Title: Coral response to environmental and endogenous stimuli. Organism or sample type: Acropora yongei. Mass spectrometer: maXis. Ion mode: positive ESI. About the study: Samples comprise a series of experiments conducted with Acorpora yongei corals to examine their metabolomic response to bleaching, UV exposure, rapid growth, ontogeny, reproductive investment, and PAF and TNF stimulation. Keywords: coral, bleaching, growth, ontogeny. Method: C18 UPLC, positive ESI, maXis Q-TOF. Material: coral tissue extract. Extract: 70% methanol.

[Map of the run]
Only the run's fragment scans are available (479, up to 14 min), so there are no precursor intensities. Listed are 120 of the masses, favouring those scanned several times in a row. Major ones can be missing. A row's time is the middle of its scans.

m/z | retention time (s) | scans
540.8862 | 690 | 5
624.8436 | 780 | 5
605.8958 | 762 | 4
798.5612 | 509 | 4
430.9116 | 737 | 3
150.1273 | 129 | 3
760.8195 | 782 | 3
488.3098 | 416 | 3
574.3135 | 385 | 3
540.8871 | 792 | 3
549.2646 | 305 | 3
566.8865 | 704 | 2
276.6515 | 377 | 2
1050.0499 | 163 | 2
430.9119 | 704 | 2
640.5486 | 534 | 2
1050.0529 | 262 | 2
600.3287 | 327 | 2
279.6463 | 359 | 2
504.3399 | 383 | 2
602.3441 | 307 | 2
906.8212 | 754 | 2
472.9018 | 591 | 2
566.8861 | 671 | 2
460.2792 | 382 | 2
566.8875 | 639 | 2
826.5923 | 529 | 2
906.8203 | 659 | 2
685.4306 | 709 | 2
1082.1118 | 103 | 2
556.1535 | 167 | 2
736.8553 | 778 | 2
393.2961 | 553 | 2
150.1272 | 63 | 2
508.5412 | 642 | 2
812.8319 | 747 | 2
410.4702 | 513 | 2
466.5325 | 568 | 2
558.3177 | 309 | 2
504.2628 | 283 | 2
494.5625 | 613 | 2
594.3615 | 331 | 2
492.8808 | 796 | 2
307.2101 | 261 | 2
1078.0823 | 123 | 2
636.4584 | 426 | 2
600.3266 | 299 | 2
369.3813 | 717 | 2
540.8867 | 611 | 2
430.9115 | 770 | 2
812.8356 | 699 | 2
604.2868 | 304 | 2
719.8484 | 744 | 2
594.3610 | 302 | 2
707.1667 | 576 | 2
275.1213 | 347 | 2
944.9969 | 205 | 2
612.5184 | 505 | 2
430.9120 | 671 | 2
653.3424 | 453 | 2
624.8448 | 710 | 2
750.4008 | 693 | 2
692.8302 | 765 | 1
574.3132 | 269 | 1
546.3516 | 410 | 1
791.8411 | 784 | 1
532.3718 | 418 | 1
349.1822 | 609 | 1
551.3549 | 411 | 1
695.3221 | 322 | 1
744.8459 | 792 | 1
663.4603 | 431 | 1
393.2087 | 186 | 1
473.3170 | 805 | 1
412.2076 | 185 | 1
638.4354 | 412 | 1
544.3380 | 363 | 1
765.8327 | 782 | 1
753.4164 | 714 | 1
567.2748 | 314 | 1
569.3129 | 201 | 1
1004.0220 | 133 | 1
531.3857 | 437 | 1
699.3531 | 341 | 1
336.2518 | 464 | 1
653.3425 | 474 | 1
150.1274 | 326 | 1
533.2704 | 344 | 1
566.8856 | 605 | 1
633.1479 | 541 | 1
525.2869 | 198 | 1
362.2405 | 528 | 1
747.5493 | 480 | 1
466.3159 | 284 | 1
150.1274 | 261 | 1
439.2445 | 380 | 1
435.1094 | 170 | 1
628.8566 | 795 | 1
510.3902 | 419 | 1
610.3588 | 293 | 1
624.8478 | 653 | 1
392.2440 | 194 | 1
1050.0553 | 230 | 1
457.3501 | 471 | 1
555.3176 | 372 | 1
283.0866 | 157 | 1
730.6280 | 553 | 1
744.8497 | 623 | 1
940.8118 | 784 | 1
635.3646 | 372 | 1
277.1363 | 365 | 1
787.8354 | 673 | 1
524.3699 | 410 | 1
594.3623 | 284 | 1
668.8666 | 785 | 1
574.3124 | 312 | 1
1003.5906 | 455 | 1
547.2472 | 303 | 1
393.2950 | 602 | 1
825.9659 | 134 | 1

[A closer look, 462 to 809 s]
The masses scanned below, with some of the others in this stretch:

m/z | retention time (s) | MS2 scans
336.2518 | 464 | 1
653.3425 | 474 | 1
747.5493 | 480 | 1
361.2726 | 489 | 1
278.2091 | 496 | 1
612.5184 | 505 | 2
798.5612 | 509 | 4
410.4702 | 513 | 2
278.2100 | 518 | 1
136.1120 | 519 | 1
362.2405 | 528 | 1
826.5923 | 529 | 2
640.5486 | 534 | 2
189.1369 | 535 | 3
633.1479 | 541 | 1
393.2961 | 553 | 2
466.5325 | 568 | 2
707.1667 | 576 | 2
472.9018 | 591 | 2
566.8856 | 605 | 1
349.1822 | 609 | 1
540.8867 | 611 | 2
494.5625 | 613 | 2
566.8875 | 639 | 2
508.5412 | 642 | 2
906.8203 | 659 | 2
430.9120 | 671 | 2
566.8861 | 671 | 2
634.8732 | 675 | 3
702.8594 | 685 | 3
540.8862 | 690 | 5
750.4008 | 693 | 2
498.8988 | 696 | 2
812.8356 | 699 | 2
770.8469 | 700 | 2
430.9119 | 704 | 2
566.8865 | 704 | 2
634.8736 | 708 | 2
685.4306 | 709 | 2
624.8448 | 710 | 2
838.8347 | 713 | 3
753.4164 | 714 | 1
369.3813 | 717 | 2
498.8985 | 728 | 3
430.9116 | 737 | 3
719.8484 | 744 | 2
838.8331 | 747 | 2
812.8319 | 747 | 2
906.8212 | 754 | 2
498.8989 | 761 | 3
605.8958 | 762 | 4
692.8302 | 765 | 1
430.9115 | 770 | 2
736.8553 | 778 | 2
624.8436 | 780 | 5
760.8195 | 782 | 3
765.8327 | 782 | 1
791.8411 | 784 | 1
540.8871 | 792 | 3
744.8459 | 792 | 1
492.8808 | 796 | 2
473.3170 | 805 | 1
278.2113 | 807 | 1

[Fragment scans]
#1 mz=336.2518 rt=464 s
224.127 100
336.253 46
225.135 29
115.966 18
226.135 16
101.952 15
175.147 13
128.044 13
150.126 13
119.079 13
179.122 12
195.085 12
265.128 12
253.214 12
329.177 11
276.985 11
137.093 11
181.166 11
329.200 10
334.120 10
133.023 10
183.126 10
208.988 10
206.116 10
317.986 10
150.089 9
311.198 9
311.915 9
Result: Ion formula probably C20H34NO3+.

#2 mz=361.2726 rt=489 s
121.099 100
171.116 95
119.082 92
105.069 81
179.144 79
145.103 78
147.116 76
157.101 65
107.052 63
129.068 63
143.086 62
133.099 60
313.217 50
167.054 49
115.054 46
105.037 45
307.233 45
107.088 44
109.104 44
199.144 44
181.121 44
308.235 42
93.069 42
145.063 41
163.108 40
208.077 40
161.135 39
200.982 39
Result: Ion formula probably C23H37O3+. Much of the strong signal is not assigned to this ion.

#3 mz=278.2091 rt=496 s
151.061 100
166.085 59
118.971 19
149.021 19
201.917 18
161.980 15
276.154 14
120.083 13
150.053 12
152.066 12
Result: [M+H]+ of C17H27NO2; probably 2-Ethylhexyl 4-(dimethylamino)benzoate, CCCCC(CC)COC(=O)c1ccc(N(C)C)cc1 or a near isomer. (p = 0.72).
Annotated peaks:
- 120.083 = C8H10N+
- 166.085 = C9H12NO2+
Possible structures for C17H27NO2 [M+H]+ (probability):
- 2-Ethylhexyl 4-(dimethylamino)benzoate, CCCCC(CC)COC(=O)c1ccc(N(C)C)cc1: 39%
- octyl 4-(dimethylamino)benzoate, CCCCCCCCOC(=O)c1ccc(N(C)C)cc1: 8%
- other: 53%

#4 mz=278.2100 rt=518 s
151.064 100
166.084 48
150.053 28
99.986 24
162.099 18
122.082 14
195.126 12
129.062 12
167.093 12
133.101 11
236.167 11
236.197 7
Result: [M+H]+ of C17H27NO2; probably 2-Ethylhexyl 4-(dimethylamino)benzoate, CCCCC(CC)COC(=O)c1ccc(N(C)C)cc1 or a near isomer. (p = 0.71).
Annotated peaks:
- 133.101 = C10H13+
- 236.167 = C14H22NO2+ loss of C3H6
Possible structures for C17H27NO2 [M+H]+ (probability):
- 2-Ethylhexyl 4-(dimethylamino)benzoate, CCCCC(CC)COC(=O)c1ccc(N(C)C)cc1: 38%
- octyl 4-(dimethylamino)benzoate, CCCCCCCCOC(=O)c1ccc(N(C)C)cc1: 8%
- other: 54%

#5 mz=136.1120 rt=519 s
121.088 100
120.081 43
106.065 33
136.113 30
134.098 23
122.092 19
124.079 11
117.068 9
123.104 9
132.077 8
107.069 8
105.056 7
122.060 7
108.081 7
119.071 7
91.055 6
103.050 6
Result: Ion formula C9H14N+; adduct and structure open. This scan alone may not settle the call. (p = 0.92).
Annotated peaks:
- 91.055 = C7H7+ loss of C2H7N
- 106.065 = C7H8N+ loss of C2H6
- 108.081 = C7H10N+ loss of C2H4
- 120.081 = C8H10N+ loss of CH4
- 136.113 = precursor

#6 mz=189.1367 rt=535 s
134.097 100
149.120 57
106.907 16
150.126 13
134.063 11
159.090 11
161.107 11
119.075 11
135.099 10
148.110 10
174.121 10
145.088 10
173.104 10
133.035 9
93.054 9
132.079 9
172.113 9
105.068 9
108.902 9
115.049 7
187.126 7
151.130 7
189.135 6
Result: Ion formula probably C12H17N2+. (p = 0.53).
Annotated peaks:
- 132.079 = C9H10N+ loss of C3H7N
- 134.097 = C9H12N+ loss of C3H5N
- 159.090 = C10H11N2+ loss of C2H6
- 161.107 = C10H13N2+ loss of C2H4
- 172.113 = C12H14N+ loss of NH3
Possible structures for C12H16N2 [M+H]+ (probability):
- Ipidacrine, Nc1c2c(nc3c1CCC3)CCCC2: 11%
- other: 89%

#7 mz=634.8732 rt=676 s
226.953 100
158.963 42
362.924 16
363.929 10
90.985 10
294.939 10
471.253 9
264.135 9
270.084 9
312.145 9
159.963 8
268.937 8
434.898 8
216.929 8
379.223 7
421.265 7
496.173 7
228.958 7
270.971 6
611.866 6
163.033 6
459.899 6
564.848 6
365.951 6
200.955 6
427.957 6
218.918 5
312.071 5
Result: Likely salt cluster ion. This scan alone may not settle the call. (p = 0.76)

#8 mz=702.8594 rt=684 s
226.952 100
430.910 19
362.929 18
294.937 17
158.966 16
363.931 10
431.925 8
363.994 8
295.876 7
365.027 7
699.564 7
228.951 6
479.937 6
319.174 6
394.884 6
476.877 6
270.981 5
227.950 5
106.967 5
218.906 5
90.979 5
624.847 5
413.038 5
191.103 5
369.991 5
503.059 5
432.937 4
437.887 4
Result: Likely salt cluster ion. This scan alone may not settle the call. (p = 0.80)

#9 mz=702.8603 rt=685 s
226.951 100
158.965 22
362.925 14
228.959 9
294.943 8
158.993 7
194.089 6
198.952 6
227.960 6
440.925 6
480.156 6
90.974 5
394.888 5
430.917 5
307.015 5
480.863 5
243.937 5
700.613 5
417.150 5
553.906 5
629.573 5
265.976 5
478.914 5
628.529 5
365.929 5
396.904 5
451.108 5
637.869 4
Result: Likely salt cluster ion. This scan alone may not settle the call. (p = 0.80)

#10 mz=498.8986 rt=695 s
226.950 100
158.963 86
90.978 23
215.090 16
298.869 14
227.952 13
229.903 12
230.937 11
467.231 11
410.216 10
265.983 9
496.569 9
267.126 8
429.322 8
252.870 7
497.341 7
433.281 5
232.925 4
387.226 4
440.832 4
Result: Likely salt cluster ion. (p = 0.80)

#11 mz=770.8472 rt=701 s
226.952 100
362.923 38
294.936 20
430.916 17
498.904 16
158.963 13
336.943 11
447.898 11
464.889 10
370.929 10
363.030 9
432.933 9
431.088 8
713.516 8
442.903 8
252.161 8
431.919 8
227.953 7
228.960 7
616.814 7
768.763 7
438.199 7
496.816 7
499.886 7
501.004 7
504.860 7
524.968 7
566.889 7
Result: Likely salt cluster ion. This scan alone may not settle the call. (p = 0.86)

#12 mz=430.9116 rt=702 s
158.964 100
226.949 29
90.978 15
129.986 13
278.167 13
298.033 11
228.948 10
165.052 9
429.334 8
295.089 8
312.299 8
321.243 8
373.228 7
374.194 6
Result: Likely salt cluster ion. This scan alone may not settle the call. (p = 0.56)

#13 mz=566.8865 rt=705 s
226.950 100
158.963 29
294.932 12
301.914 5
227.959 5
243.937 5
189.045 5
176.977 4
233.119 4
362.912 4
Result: Likely salt cluster ion. This scan alone may not settle the call. (p = 0.78)

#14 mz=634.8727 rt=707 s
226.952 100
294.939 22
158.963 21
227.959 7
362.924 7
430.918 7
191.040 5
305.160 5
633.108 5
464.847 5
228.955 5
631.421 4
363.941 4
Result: Likely salt cluster ion. (p = 0.80)

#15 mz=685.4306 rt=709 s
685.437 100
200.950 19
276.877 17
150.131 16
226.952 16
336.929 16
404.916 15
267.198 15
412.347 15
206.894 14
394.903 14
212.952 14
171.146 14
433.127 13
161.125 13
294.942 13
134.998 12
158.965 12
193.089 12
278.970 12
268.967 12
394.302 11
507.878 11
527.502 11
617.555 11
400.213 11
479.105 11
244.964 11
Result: Ion formula probably C42H63NaO4P+. This ion alone may not settle the call. Much of the strong signal is not assigned to this ion.

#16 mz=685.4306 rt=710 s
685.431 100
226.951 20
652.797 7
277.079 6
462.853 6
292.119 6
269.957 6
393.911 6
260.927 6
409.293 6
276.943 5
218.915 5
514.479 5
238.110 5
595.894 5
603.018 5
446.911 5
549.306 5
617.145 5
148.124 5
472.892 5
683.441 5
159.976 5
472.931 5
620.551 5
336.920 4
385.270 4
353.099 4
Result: Ion formula probably C42H63NaO4P+. This ion alone may not settle the call.

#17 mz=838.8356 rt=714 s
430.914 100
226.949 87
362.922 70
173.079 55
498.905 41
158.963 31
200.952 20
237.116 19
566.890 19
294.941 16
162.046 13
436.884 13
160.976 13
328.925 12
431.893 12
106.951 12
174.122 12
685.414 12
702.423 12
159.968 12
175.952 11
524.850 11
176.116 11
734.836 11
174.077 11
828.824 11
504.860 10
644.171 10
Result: Likely salt cluster ion. This scan alone may not settle the call. (p = 0.85)

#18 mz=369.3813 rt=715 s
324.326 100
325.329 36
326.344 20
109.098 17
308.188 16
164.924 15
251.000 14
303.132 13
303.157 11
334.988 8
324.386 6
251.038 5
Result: Ion formula probably C23H49N2O+.

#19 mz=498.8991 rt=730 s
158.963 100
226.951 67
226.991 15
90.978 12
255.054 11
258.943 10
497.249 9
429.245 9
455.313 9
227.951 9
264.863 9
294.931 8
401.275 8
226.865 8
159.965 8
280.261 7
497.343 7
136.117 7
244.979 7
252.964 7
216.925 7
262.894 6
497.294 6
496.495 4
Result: Likely salt cluster ion. This scan alone may not settle the call. (p = 0.59)

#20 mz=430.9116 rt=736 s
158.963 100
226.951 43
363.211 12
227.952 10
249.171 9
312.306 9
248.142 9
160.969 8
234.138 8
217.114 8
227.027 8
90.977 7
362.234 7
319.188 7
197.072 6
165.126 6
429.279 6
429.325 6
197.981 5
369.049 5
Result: Likely salt cluster ion. This scan alone may not settle the call. (p = 0.67)

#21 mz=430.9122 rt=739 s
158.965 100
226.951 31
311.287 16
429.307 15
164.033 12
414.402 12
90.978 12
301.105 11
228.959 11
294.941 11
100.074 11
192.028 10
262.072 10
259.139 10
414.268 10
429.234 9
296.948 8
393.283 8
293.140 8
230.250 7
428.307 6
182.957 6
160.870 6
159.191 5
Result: Likely salt cluster ion. This scan alone may not settle the call. (p = 0.71)

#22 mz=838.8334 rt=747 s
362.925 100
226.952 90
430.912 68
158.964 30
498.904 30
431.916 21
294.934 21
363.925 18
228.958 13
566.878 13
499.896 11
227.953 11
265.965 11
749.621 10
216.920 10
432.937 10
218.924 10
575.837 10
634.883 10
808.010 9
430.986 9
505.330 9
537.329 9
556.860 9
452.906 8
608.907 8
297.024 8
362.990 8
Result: Likely salt cluster ion. This scan alone may not settle the call. (p = 0.64)

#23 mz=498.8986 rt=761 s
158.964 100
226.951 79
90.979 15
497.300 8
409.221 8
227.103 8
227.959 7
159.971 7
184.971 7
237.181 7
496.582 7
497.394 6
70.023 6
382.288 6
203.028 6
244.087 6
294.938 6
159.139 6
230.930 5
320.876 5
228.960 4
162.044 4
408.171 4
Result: Likely salt cluster ion. (p = 0.80)

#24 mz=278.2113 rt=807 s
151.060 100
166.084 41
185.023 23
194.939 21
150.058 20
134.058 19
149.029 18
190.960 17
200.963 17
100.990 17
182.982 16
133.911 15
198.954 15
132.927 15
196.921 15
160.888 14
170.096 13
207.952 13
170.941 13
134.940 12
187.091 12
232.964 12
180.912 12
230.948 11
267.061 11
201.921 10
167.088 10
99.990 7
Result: Ion formula probably C17H28NO2+. Much of the strong signal is not assigned to this ion.

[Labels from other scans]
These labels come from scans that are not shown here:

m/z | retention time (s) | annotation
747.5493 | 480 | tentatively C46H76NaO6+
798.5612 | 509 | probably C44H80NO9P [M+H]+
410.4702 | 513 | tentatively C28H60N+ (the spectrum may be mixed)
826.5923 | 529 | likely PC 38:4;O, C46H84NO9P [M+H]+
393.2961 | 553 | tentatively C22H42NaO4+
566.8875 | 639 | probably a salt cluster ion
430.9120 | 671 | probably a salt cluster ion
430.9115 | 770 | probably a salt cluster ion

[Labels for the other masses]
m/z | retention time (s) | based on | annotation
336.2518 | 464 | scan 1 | tentatively C20H34NO3+
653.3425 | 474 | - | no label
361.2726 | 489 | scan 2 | tentatively C23H37O3+ (the spectrum may be mixed)
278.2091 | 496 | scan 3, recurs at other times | likely 2-Ethylhexyl 4-(dimethylamino)benzoate or an isomer, C17H27NO2 [M+H]+ (perhaps background, or a peak's tail)
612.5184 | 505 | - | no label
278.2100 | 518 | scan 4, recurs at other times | likely 2-Ethylhexyl 4-(dimethylamino)benzoate or an isomer, C17H27NO2 [M+H]+ (perhaps background, or a peak's tail)
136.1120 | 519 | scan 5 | probably C9H14N+
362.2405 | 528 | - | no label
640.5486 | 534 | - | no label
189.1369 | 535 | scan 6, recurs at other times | tentatively C12H17N2+ (perhaps background, or a peak's tail)
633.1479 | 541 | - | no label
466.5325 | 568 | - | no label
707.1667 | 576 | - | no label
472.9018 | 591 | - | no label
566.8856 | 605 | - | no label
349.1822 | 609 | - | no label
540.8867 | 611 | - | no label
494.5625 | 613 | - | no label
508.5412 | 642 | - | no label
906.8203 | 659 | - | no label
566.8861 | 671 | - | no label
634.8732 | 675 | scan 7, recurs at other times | probably a salt cluster ion (perhaps background, or a peak's tail)
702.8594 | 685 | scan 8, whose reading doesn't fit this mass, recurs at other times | no label (perhaps background, or a peak's tail)
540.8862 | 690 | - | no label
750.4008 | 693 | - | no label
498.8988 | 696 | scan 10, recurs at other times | probably a salt cluster ion (perhaps background, or a peak's tail)
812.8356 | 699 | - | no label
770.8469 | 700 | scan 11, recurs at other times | probably a salt cluster ion (perhaps background, or a peak's tail)
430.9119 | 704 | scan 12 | probably a salt cluster ion
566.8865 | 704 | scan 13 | probably a salt cluster ion
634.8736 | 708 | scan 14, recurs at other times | probably a salt cluster ion (perhaps background, or a peak's tail)
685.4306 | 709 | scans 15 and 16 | tentatively C42H63NaO4P+ (the spectrum may be mixed)
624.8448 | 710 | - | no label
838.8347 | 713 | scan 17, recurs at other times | probably a salt cluster ion (perhaps background, or a peak's tail)
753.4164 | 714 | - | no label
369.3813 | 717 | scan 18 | tentatively C23H49N2O+
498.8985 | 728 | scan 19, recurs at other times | probably a salt cluster ion (perhaps background, or a peak's tail)
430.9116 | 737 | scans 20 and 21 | probably a salt cluster ion
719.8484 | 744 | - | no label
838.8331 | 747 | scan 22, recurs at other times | probably a salt cluster ion (perhaps background, or a peak's tail)
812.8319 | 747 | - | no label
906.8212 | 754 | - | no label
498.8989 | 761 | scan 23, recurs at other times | probably a salt cluster ion (perhaps background, or a peak's tail)
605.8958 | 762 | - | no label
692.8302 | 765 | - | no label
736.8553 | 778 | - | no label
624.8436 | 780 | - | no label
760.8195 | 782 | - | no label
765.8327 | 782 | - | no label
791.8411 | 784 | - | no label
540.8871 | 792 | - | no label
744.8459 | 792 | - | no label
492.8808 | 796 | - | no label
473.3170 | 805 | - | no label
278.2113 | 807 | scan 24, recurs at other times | tentatively C17H28NO2+ (the spectrum may be mixed) (perhaps background, or a peak's tail)